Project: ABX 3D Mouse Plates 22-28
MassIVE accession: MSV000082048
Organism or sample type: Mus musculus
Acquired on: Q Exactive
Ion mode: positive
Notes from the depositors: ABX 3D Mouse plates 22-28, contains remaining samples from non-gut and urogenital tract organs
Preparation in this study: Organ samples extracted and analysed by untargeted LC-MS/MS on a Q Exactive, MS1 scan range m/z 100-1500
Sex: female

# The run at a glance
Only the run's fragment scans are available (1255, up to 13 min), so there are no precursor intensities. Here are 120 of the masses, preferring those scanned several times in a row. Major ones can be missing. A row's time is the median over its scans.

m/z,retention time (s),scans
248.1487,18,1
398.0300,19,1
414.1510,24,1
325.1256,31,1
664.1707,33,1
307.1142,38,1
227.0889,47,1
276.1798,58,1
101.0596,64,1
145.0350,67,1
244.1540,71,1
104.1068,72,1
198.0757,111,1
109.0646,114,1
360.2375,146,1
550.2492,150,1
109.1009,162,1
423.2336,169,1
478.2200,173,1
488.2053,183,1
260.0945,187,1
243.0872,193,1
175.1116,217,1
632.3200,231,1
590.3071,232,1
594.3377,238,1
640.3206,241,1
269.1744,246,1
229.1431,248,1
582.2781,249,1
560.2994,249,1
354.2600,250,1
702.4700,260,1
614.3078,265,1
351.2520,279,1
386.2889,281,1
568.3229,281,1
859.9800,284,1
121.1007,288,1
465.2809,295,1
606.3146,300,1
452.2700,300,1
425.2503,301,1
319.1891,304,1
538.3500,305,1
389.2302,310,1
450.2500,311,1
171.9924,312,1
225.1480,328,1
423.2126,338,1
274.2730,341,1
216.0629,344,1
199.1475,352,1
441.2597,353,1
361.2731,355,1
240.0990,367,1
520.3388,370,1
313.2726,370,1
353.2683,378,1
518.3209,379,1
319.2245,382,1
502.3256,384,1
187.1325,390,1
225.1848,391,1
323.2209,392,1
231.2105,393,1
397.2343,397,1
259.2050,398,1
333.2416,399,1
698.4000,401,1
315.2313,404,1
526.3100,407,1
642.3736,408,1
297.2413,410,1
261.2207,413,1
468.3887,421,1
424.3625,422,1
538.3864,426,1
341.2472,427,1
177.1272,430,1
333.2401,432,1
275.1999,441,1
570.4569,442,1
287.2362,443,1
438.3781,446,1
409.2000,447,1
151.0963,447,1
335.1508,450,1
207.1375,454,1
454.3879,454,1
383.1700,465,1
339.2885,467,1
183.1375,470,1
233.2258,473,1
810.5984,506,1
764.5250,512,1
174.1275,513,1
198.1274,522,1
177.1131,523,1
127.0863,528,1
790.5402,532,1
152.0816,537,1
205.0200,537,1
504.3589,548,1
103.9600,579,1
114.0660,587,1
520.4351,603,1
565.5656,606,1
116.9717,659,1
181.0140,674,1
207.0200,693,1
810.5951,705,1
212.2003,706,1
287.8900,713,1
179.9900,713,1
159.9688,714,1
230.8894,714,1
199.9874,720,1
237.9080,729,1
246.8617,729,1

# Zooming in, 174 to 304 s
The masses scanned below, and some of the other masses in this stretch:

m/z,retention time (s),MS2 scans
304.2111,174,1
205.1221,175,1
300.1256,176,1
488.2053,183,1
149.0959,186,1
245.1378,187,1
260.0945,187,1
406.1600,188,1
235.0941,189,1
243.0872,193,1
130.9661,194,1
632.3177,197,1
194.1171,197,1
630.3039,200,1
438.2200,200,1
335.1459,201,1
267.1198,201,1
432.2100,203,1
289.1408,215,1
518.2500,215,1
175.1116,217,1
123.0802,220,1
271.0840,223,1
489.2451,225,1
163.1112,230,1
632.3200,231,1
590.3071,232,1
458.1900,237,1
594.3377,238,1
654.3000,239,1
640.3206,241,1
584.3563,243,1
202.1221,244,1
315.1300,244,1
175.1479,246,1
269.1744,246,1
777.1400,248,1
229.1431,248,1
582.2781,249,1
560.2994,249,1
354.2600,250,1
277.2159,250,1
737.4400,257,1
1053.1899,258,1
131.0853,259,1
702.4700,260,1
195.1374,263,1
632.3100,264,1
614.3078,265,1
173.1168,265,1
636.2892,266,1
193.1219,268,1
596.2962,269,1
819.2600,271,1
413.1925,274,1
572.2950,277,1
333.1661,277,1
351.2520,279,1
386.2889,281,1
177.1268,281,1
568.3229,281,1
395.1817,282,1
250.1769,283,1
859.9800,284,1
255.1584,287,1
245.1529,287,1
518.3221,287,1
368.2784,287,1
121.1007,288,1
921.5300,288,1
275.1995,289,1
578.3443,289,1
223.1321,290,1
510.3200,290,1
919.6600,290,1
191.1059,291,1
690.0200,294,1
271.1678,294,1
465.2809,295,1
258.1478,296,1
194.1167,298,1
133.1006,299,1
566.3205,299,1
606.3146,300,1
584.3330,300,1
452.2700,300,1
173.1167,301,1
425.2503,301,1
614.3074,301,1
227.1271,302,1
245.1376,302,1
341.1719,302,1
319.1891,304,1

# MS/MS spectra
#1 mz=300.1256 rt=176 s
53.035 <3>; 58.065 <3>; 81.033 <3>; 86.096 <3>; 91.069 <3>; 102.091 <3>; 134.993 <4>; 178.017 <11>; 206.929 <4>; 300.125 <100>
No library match. No confident formula. By mass alone: 102.091 C5H12NO+, 81.033 C5H5O+, 58.065 C3H8N+.

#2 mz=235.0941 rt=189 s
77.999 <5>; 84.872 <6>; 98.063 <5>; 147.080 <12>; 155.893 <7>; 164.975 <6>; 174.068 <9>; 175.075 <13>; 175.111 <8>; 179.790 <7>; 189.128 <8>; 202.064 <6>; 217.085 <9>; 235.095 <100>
Ion formula probably C11H16NaO4+. A better scan would help confirm this.

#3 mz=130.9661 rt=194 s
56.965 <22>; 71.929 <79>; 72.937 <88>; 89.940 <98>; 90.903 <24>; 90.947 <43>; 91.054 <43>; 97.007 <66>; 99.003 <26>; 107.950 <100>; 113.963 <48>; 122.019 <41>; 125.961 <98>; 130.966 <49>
Reads as iron adduct ion (FeC2H5NO2+). Estimated probability 0.97.

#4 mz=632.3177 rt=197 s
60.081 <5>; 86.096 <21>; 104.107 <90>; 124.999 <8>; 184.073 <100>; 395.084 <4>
Ion formula probably C30H51NO11P+. Another ion of the same compound would help confirm this. Estimated probability 0.53.
Peaks:
  m/z 184.073 C5H15NO4P+
  m/z 124.999 C2H6O4P+
  m/z 104.107 C5H14NO+
  m/z 86.096 C5H12N+
  m/z 60.081 C3H10N+

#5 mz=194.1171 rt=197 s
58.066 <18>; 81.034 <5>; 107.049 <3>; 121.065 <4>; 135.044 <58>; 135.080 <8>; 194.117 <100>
[M]+ of C11H16NO2; best candidate, uncertain: (4-carboxyphenyl)methyl-trimethylazanium, C[N+](C)(C)Cc1ccc(C(=O)O)cc1. Estimated probability 0.55.
Possible structures for C11H16NO2 [M]+ (probability):
  0.55 (4-carboxyphenyl)methyl-trimethylazanium, C[N+](C)(C)Cc1ccc(C(=O)O)cc1
  0.06 (3-carboxyphenyl)methyl-trimethylazanium, C[N+](C)(C)Cc1cccc(C(=O)O)c1
  0.39 something else
Peaks:
  m/z 194.117 precursor
  m/z 135.080 C9H11O+ (C2H5NO lost)
  m/z 135.044 C8H7O2+ (C3H9N lost)
  m/z 121.065 C8H9O+ (C3H7NO lost)
  m/z 107.049 C7H7O+ (C4H9NO lost)
  m/z 81.034 C5H5O+
  m/z 58.066 C3H8N+

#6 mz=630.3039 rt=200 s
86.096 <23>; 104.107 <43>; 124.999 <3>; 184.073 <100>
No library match. No confident formula. By mass alone: 104.107 C5H14NO+, 86.096 C5H12N+. Often a marker: 104.107 (choline); isomers are possible.

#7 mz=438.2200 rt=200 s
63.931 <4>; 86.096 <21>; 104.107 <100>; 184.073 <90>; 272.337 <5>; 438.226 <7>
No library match. No confident formula. By mass alone: 104.107 C5H14NO+, 86.096 C5H12N+. Often a marker: 104.107 (choline); isomers are possible.

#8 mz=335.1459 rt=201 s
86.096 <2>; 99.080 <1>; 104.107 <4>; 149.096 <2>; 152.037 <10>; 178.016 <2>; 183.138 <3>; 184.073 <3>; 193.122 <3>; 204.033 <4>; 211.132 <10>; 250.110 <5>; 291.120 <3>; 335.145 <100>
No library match. No confident formula. By mass alone: 104.107 C5H14NO+, 99.080 C6H11O+, 86.096 C5H12N+. Often a marker: 104.107 (choline); isomers are possible.

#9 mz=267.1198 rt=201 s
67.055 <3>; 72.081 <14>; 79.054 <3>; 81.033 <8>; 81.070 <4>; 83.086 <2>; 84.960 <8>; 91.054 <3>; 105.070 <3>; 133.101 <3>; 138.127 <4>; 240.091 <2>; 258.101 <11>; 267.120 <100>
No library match. No confident formula. By mass alone: 105.070 C8H9+, 91.054 C7H7+, 83.086 C6H11+, 81.070 C6H9+, 81.033 C5H5O+, 79.054 C6H7+, 72.081 C4H10N+, 67.055 C5H7+. Often a marker: 91.054 (benzyl or tropylium); isomers are possible.

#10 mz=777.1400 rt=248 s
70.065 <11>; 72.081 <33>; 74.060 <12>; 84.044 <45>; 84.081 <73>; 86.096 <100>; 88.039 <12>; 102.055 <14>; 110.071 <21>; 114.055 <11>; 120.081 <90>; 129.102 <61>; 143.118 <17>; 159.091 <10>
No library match. No confident formula. By mass alone: 159.091 C10H11N2+, 143.118 C7H15N2O+, 129.102 C6H13N2O+, 120.081 C8H10N+, 114.055 C5H8NO2+, 110.071 C5H8N3+, 102.055 C4H8NO2+, 88.039 C3H6NO2+, 86.096 C5H12N+, 84.081 C5H10N+, 84.044 C4H6NO+, 74.060 C3H8NO+, 72.081 C4H10N+, 70.065 C4H8N+. Often a marker: 120.081 (phenylalanine immonium), 110.071 (histidine immonium), 86.096 (leucine or isoleucine immonium); isomers are possible.

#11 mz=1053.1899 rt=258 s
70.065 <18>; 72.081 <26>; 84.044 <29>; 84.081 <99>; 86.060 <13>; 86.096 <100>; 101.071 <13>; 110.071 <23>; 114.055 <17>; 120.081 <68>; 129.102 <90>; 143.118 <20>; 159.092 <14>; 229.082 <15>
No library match. No confident formula. By mass alone: 159.092 C10H11N2+, 143.118 C7H15N2O+, 129.102 C6H13N2O+, 120.081 C8H10N+, 114.055 C5H8NO2+, 110.071 C5H8N3+, 101.071 C4H9N2O+, 86.096 C5H12N+, 86.060 C4H8NO+, 84.081 C5H10N+, 84.044 C4H6NO+, 72.081 C4H10N+, 70.065 C4H8N+. Often a marker: 120.081 (phenylalanine immonium), 110.071 (histidine immonium), 86.096 (leucine or isoleucine immonium); isomers are possible.

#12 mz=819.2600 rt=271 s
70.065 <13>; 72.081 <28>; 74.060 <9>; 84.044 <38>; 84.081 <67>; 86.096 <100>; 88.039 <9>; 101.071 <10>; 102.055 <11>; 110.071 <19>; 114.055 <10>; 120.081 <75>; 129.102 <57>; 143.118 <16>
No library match. No confident formula. By mass alone: 143.118 C7H15N2O+, 129.102 C6H13N2O+, 120.081 C8H10N+, 114.055 C5H8NO2+, 110.071 C5H8N3+, 102.055 C4H8NO2+, 101.071 C4H9N2O+, 88.039 C3H6NO2+, 86.096 C5H12N+, 84.081 C5H10N+, 84.044 C4H6NO+, 74.060 C3H8NO+, 72.081 C4H10N+, 70.065 C4H8N+. Often a marker: 120.081 (phenylalanine immonium), 110.071 (histidine immonium), 84.081 (lysine or pipecolate immonium); isomers are possible.

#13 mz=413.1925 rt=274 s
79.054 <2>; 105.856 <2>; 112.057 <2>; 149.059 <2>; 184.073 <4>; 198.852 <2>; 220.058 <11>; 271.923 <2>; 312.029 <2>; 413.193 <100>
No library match. Ranked ion formulas (unconfirmed): C17H34O9P+, score 0.10. By mass alone: 79.054 C6H7+.

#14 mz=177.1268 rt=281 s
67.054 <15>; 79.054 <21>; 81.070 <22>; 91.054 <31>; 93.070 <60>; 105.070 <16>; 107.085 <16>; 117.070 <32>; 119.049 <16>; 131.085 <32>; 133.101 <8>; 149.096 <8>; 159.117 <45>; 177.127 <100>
The ion is C12H17O+. Estimated probability 1.00.
Peaks:
  m/z 177.127 precursor
  m/z 159.117 C12H15+ (H2O lost)
  m/z 149.096 C10H13O+ (C2H4 lost)
  m/z 133.101 C10H13+ (C2H4O lost)
  m/z 131.085 C10H11+ (C2H6O lost)
  m/z 119.049 C8H7O+ (C4H10 lost)
  m/z 117.070 C9H9+ (C3H8O lost)
  m/z 107.085 C8H11+ (C4H6O lost)
  m/z 105.070 C8H9+ (C4H8O lost)
  m/z 93.070 C7H9+ (C5H8O lost)
  m/z 91.054 C7H7+ (C5H10O lost)
  m/z 81.070 C6H9+ (C6H8O lost)
  m/z 79.054 C6H7+ (C6H10O lost)
  m/z 67.054 C5H7+

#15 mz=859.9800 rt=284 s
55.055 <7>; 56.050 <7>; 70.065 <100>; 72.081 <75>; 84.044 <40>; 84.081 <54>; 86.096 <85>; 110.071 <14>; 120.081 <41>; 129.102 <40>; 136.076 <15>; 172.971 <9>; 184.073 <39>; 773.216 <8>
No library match. No confident formula. By mass alone: 136.076 C8H10NO+, 129.102 C6H13N2O+, 120.081 C8H10N+, 110.071 C5H8N3+, 86.096 C5H12N+, 84.081 C5H10N+, 84.044 C4H6NO+, 72.081 C4H10N+, 70.065 C4H8N+, 56.050 C3H6N+, 55.055 C4H7+. Often a marker: 120.081 (phenylalanine immonium), 84.081 (lysine or pipecolate immonium), 84.044 (glutamate or glutamine fragment); isomers are possible.

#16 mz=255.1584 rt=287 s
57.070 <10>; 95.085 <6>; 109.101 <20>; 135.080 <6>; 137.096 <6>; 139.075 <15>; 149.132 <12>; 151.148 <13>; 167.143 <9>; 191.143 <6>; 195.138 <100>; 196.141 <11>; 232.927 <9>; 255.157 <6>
Likely formula C14H22O4 ([M+H]+, ion C14H23O4+). Estimated probability 0.90.
Peaks:
  m/z 255.157 precursor
  m/z 195.138 C12H19O2+ (C2H4O2 lost)
  m/z 191.143 C13H19O+ (CH2O2 + H2O lost)
  m/z 167.143 C11H19O+ (C3H4O3 lost)
  m/z 151.148 C11H19+
  m/z 149.132 C11H17+
  m/z 139.075 C8H11O2+
  m/z 137.096 C9H13O+
  m/z 135.080 C9H11O+
  m/z 109.101 C8H13+
  m/z 95.085 C7H11+
  m/z 57.070 C4H9+

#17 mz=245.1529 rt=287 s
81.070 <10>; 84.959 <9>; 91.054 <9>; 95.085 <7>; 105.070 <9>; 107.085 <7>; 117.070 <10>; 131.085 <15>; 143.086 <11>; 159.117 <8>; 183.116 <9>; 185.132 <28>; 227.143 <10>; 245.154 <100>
The ion is C16H21O2+. Estimated probability 0.99.
Peaks:
  m/z 245.154 precursor
  m/z 227.143 C16H19O+ (H2O lost)
  m/z 185.132 C14H17+ (C2H4O2 lost)
  m/z 183.116 C14H15+ (C2H6O2 lost)
  m/z 159.117 C12H15+ (C4H6O2 lost)
  m/z 143.086 C11H11+
  m/z 131.085 C10H11+
  m/z 117.070 C9H9+
  m/z 107.085 C8H11+
  m/z 105.070 C8H9+
  m/z 95.085 C7H11+
  m/z 91.054 C7H7+
  m/z 81.070 C6H9+

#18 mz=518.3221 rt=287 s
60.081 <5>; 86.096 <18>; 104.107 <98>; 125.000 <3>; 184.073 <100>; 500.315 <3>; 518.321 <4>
Fragments are those of a lysophosphatidylcholine. Mass fits LPC 18:3, C26H48NO7P, as [M+H]+.
Peaks:
  m/z 518.321 precursor
  m/z 184.073 C5H15NO4P+
  m/z 104.107 C5H14NO+
  m/z 86.096 C5H12N+
  m/z 60.081 C3H10N+

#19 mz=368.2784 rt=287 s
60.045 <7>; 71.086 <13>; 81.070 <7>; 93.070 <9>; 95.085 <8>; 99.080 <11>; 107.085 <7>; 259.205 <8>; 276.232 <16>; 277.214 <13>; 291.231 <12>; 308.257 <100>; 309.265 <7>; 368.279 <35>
The ion is C21H38NO4+. Estimated probability 1.00.
Peaks:
  m/z 368.279 precursor
  m/z 308.257 C19H34NO2+ (C2H4O2 lost)
  m/z 291.231 C19H31O2+ (C2H7NO2 lost)
  m/z 276.232 C18H30NO+ (C3H8O3 lost)
  m/z 259.205 C18H27O+
  m/z 107.085 C8H11+
  m/z 99.080 C6H11O+
  m/z 95.085 C7H11+
  m/z 93.070 C7H9+
  m/z 81.070 C6H9+
  m/z 71.086 C5H11+
  m/z 60.045 C2H6NO+

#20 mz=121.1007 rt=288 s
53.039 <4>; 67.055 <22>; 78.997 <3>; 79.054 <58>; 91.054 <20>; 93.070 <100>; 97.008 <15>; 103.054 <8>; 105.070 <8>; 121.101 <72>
The ion is C9H13+. Estimated probability 1.00.
Peaks:
  m/z 121.101 precursor
  m/z 105.070 C8H9+ (CH4 lost)
  m/z 93.070 C7H9+ (C2H4 lost)
  m/z 91.054 C7H7+ (C2H6 lost)
  m/z 79.054 C6H7+ (C3H6 lost)
  m/z 67.055 C5H7+ (C4H6 lost)

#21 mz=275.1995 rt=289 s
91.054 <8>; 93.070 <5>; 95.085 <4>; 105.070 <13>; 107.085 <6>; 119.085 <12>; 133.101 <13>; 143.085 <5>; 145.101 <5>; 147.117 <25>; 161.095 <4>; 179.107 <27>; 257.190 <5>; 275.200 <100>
The ion is C18H27O2+. Estimated probability 1.00. Class: Fatty Acyls.
Peaks:
  m/z 275.200 precursor
  m/z 257.190 C18H25O+ (H2O lost)
  m/z 179.107 C11H15O2+ (C7H12 lost)
  m/z 161.095 C11H13O+
  m/z 147.117 C11H15+
  m/z 145.101 C11H13+
  m/z 143.085 C11H11+
  m/z 133.101 C10H13+
  m/z 119.085 C9H11+
  m/z 107.085 C8H11+
  m/z 105.070 C8H9+
  m/z 95.085 C7H11+
  m/z 93.070 C7H9+
  m/z 91.054 C7H7+

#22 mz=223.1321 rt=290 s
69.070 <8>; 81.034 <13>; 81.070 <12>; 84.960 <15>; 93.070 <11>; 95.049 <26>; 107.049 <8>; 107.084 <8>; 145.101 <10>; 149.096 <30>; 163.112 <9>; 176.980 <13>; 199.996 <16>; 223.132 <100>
The ion is C13H19O3+. Estimated probability 0.98.
Possible structures for C13H18O3 [M+H]+ (probability):
  0.10 Methyl 3-epi-4,5-didehydrojasmonate, CCC=CCC1C(=O)C=CC1CC(=O)OC
  0.09 methyl 7-(5-oxocyclopenten-1-yl)hept-5-enoate, COC(=O)CCCC=CCC1=CCCC1=O
  0.81 something else
Peaks:
  m/z 223.132 precursor
  m/z 163.112 C11H15O+ (C2H4O2 lost)
  m/z 149.096 C10H13O+ (C3H6O2 lost)
  m/z 145.101 C11H13+ (C2H6O3 lost)
  m/z 107.084 C8H11+
  m/z 107.049 C7H7O+
  m/z 95.049 C6H7O+
  m/z 93.070 C7H9+
  m/z 81.070 C6H9+
  m/z 81.034 C5H5O+
  m/z 69.070 C5H9+

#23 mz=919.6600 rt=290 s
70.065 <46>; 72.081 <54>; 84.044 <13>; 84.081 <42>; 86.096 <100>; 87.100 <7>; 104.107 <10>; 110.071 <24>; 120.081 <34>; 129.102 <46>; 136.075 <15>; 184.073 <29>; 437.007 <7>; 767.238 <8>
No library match. No confident formula. By mass alone: 136.075 C8H10NO+, 120.081 C8H10N+, 110.071 C5H8N3+, 104.107 C5H14NO+, 86.096 C5H12N+, 84.081 C5H10N+, 84.044 C4H6NO+, 72.081 C4H10N+, 70.065 C4H8N+. Often a marker: 120.081 (phenylalanine immonium), 110.071 (histidine immonium), 84.081 (lysine or pipecolate immonium); isomers are possible.

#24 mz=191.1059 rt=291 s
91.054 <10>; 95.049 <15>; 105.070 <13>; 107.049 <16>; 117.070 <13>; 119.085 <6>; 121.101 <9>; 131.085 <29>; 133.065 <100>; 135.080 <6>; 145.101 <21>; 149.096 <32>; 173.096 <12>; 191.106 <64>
The ion is C12H15O2+. Estimated probability 1.00.
Peaks:
  m/z 191.106 precursor
  m/z 173.096 C12H13O+ (H2O lost)
  m/z 149.096 C10H13O+ (C2H2O lost)
  m/z 145.101 C11H13+ (CH2O2 lost)
  m/z 135.080 C9H11O+ (C3H4O lost)
  m/z 133.065 C9H9O+ (C3H6O lost)
  m/z 131.085 C10H11+ (C2H4O2 lost)
  m/z 121.101 C9H13+ (C3H2O2 lost)
  m/z 119.085 C9H11+ (C3H4O2 lost)
  m/z 117.070 C9H9+ (C3H6O2 lost)
  m/z 107.049 C7H7O+ (C5H8O lost)
  m/z 105.070 C8H9+ (C4H6O2 lost)
  m/z 95.049 C6H7O+ (C6H8O lost)
  m/z 91.054 C7H7+

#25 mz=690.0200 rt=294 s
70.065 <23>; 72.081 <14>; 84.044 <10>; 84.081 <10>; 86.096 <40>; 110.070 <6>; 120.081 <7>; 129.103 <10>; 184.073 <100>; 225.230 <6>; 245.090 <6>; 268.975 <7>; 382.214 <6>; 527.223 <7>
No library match. No confident formula. By mass alone: 129.103 C6H13N2O+, 120.081 C8H10N+, 110.070 C5H8N3+, 86.096 C5H12N+, 84.081 C5H10N+, 84.044 C4H6NO+, 72.081 C4H10N+, 70.065 C4H8N+. Often a marker: 70.065 (proline immonium); isomers are possible.

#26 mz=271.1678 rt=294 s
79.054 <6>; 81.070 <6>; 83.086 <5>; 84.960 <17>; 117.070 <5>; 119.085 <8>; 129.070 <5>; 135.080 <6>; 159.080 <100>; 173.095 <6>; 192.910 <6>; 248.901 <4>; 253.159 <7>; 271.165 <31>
The ion is C18H23O2+. Estimated probability 0.99.
Possible structures for C18H22O2 [M+H]+ (probability):
  0.21 CC12CC=C3c4ccc(O)cc4CCC3C1CCC2O
  0.05 CC12CCC3c4ccc(O)cc4CCC3C1CC1OC12
  0.74 something else
Peaks:
  m/z 253.159 C18H21O+ (H2O lost)
  m/z 173.095 C12H13O+ (C6H10O lost)
  m/z 159.080 C11H11O+
  m/z 135.080 C9H11O+
  m/z 129.070 C10H9+
  m/z 119.085 C9H11+
  m/z 117.070 C9H9+
  m/z 83.086 C6H11+
  m/z 81.070 C6H9+
  m/z 79.054 C6H7+

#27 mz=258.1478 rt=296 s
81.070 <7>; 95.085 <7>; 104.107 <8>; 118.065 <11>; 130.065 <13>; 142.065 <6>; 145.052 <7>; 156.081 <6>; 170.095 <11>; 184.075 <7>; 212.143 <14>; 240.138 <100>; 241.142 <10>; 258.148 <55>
Likely formula C16H19NO2 ([M+H]+, ion C16H20NO2+). Estimated probability 0.82.
Peaks:
  m/z 258.148 precursor
  m/z 240.138 C16H18NO+ (H2O lost)
  m/z 212.143 C15H18N+ (CH2O2 lost)
  m/z 184.075 C12H10NO+ (C4H10O lost)
  m/z 170.095 C12H12N+ (C4H8O2 lost)
  m/z 156.081 C11H10N+
  m/z 142.065 C10H8N+
  m/z 130.065 C9H8N+
  m/z 118.065 C8H8N+
  m/z 104.107 C5H14NO+
  m/z 95.085 C7H11+
  m/z 81.070 C6H9+

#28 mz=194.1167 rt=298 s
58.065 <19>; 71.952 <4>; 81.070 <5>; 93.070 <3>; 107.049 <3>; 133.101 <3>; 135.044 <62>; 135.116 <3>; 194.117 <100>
The ion is C11H16NO2+. Estimated probability 1.00.
Peaks:
  m/z 194.117 precursor
  m/z 135.116 C10H15+ (CHNO2 lost)
  m/z 135.044 C8H7O2+ (C3H9N lost)
  m/z 133.101 C10H13+ (CH3NO2 lost)
  m/z 107.049 C7H7O+ (C4H9NO lost)
  m/z 93.070 C7H9+
  m/z 81.070 C6H9+
  m/z 58.065 C3H8N+

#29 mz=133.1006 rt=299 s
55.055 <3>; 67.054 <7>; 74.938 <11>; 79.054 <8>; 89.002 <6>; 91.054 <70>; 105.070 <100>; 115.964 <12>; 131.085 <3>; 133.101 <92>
The ion is C10H13+. Estimated probability 1.00.
Peaks:
  m/z 133.101 precursor
  m/z 105.070 C8H9+ (C2H4 lost)
  m/z 91.054 C7H7+ (C3H6 lost)
  m/z 79.054 C6H7+ (C4H6 lost)
  m/z 67.054 C5H7+ (C5H6 lost)

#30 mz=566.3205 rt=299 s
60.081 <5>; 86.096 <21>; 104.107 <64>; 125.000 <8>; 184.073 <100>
The ion is C28H50NNaO7P+. Estimated probability 0.98. Class: Glycerophospholipids.
Peaks:
  m/z 104.107 C5H14NO+
  m/z 86.096 C5H12N+
  m/z 60.081 C3H10N+

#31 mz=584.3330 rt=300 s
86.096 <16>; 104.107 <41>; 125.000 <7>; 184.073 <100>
A weak lead: LPC 22:6;O, C30H50NO8P, [M+H]+. Estimated probability 0.58.
Peaks:
  m/z 184.073 C5H15NO4P+
  m/z 125.000 C2H6O4P+
  m/z 104.107 C5H14NO+
  m/z 86.096 C5H12N+

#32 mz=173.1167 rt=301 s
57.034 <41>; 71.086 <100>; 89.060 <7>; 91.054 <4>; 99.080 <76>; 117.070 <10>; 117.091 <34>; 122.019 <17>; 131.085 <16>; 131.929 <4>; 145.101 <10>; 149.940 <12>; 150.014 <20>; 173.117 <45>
The ion is C9H17O3+. Estimated probability 1.00.
Possible structures (probability):
  0.28 [(2R)-2,3-dihydroxypropyl] hexanoate, CCCCCC(=O)OCC(O)CO as [M+H-H2O]+
  0.07 oxiran-2-ylmethyl hexanoate, CCCCCC(=O)OCC1CO1 as [M+H]+
  0.65 something else
Peaks:
  m/z 173.117 precursor
  m/z 117.091 C6H13O2+ (C3H4O lost)
  m/z 99.080 C6H11O+ (C3H6O2 lost)
  m/z 89.060 C4H9O2+ (C5H8O lost)
  m/z 71.086 C5H11+
  m/z 57.034 C3H5O+

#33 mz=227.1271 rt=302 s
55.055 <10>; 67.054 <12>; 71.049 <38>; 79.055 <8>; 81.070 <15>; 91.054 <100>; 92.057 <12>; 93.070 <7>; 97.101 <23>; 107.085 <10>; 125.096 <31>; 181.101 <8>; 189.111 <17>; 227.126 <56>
The ion is C12H19O4+. Estimated probability 0.99.
Peaks:
  m/z 227.126 precursor
  m/z 189.111 C9H17O4+ (C3H2 lost)
  m/z 125.096 C8H13O+
  m/z 107.085 C8H11+
  m/z 97.101 C7H13+
  m/z 93.070 C7H9+
  m/z 91.054 C7H7+
  m/z 81.070 C6H9+
  m/z 79.055 C6H7+
  m/z 71.049 C4H7O+
  m/z 67.054 C5H7+
  m/z 55.055 C4H7+

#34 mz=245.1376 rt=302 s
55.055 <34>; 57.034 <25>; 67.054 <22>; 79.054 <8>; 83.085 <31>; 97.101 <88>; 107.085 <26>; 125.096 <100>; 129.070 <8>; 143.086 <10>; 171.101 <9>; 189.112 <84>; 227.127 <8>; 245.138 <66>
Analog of Diethyl 2-methyl-3-oxosuccinate (CCOC(=O)C(=O)C(C)C(=O)OCC); mass difference +42.0470, +C3H6. 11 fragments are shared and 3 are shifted. So [M+H]+ of C12H20O5. Treat the relationship as a lead only.
Peaks:
  m/z 245.138 precursor
  m/z 189.112 C9H17O4+ (C3H4O lost)
  m/z 171.101 C9H15O3+ (C3H6O2 lost)
  m/z 125.096 C8H13O+
  m/z 107.085 C8H11+
  m/z 97.101 C7H13+
  m/z 83.085 C6H11+
  m/z 79.054 C6H7+
  m/z 67.054 C5H7+
  m/z 57.034 C3H5O+
  m/z 55.055 C4H7+

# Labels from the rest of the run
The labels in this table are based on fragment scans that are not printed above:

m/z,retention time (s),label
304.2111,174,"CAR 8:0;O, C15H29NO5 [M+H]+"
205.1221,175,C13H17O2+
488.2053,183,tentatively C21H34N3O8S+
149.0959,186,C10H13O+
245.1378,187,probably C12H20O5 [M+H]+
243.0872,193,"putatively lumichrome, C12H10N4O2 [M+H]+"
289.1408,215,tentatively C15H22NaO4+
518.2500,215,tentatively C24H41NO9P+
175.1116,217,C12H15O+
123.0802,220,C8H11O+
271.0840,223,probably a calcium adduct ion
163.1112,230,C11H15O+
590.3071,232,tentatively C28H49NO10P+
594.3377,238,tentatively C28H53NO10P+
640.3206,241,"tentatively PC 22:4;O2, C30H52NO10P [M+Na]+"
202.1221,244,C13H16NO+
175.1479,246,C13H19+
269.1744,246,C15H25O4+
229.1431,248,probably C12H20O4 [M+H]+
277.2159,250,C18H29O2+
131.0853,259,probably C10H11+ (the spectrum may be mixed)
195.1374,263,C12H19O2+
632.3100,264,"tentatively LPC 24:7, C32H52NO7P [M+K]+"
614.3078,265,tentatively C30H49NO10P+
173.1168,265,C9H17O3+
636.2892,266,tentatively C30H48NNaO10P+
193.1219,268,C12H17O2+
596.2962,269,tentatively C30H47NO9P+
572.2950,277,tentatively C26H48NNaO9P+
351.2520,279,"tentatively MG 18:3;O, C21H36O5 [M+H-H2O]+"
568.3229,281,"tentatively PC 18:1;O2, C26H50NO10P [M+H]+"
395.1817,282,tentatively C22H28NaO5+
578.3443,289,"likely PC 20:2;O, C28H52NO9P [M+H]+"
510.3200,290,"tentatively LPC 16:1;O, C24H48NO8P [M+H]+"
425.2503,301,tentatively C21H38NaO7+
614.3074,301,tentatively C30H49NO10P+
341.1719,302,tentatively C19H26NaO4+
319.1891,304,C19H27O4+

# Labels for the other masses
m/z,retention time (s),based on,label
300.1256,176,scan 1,unassigned
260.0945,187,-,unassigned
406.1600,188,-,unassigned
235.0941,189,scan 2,tentatively C11H16NaO4+
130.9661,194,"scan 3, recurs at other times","probably an iron adduct ion (perhaps background, or a peak's tail)"
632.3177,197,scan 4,tentatively C30H51NO11P+
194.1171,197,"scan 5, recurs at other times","tentatively (4-carboxyphenyl)methyl-trimethylazanium, C11H16NO2 [M]+, usually a lab contaminant (perhaps background, or a peak's tail)"
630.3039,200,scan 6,unassigned
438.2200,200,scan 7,unassigned
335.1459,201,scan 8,unassigned
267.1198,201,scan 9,unassigned
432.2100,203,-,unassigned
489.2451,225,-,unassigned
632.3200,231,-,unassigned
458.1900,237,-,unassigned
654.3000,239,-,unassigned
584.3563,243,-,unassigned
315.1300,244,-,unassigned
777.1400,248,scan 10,unassigned
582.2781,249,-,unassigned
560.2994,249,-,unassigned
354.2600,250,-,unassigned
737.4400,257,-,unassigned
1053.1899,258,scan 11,unassigned
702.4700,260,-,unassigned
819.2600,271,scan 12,unassigned
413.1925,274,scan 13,unassigned
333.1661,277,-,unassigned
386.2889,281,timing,probably [M+NH4]+ of the molecule that gives 351.2520 (tentatively MG 18:3;O)
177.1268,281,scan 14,C12H17O+
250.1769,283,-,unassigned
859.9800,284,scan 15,unassigned
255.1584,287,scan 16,probably C14H22O4 [M+H]+
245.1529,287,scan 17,C16H21O2+
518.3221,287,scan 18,"LPC 18:3, C26H48NO7P [M+H]+"
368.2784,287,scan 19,C21H38NO4+
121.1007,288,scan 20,C9H13+
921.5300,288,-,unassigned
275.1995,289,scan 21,C18H27O2+
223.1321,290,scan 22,C13H19O3+
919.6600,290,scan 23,unassigned
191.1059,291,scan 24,C12H15O2+
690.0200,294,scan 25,unassigned
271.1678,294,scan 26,C18H23O2+
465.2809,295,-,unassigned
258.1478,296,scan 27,probably C16H19NO2 [M+H]+
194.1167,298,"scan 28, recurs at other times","C11H16NO2+ (perhaps background, or a peak's tail)"
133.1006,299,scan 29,C10H13+
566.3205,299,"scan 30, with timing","C28H50NNaO7P+, though it may just be [M+H-H2O]+ of the molecule that gives 584.3330 (tentatively LPC 22:6;O)"
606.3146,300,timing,probably [M+Na]+ of the molecule that gives 584.3330 (tentatively LPC 22:6;O)
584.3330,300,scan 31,"tentatively LPC 22:6;O, C30H50NO8P [M+H]+"
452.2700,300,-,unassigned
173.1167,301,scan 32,C9H17O3+
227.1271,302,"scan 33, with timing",probably [M+H-H2O]+ of the molecule that gives 245.1376 (C12H20O5)
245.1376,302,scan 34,probably C12H20O5 [M+H]+

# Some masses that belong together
- At 279 s, 2 masses probably come from one molecule, tentatively MG 18:3;O (C21H36O5): 351.2520 [M+H-H2O]+ and 386.2889 [M+NH4]+.
- At 300 s, 2 masses probably come from one molecule, tentatively LPC 22:6;O (C30H50NO8P): 584.3330 [M+H]+ and 606.3146 [M+Na]+.
- At 302 s, 2 masses probably come from one molecule, C12H20O5: 245.1376 [M+H]+ and 227.1271 [M+H-H2O]+.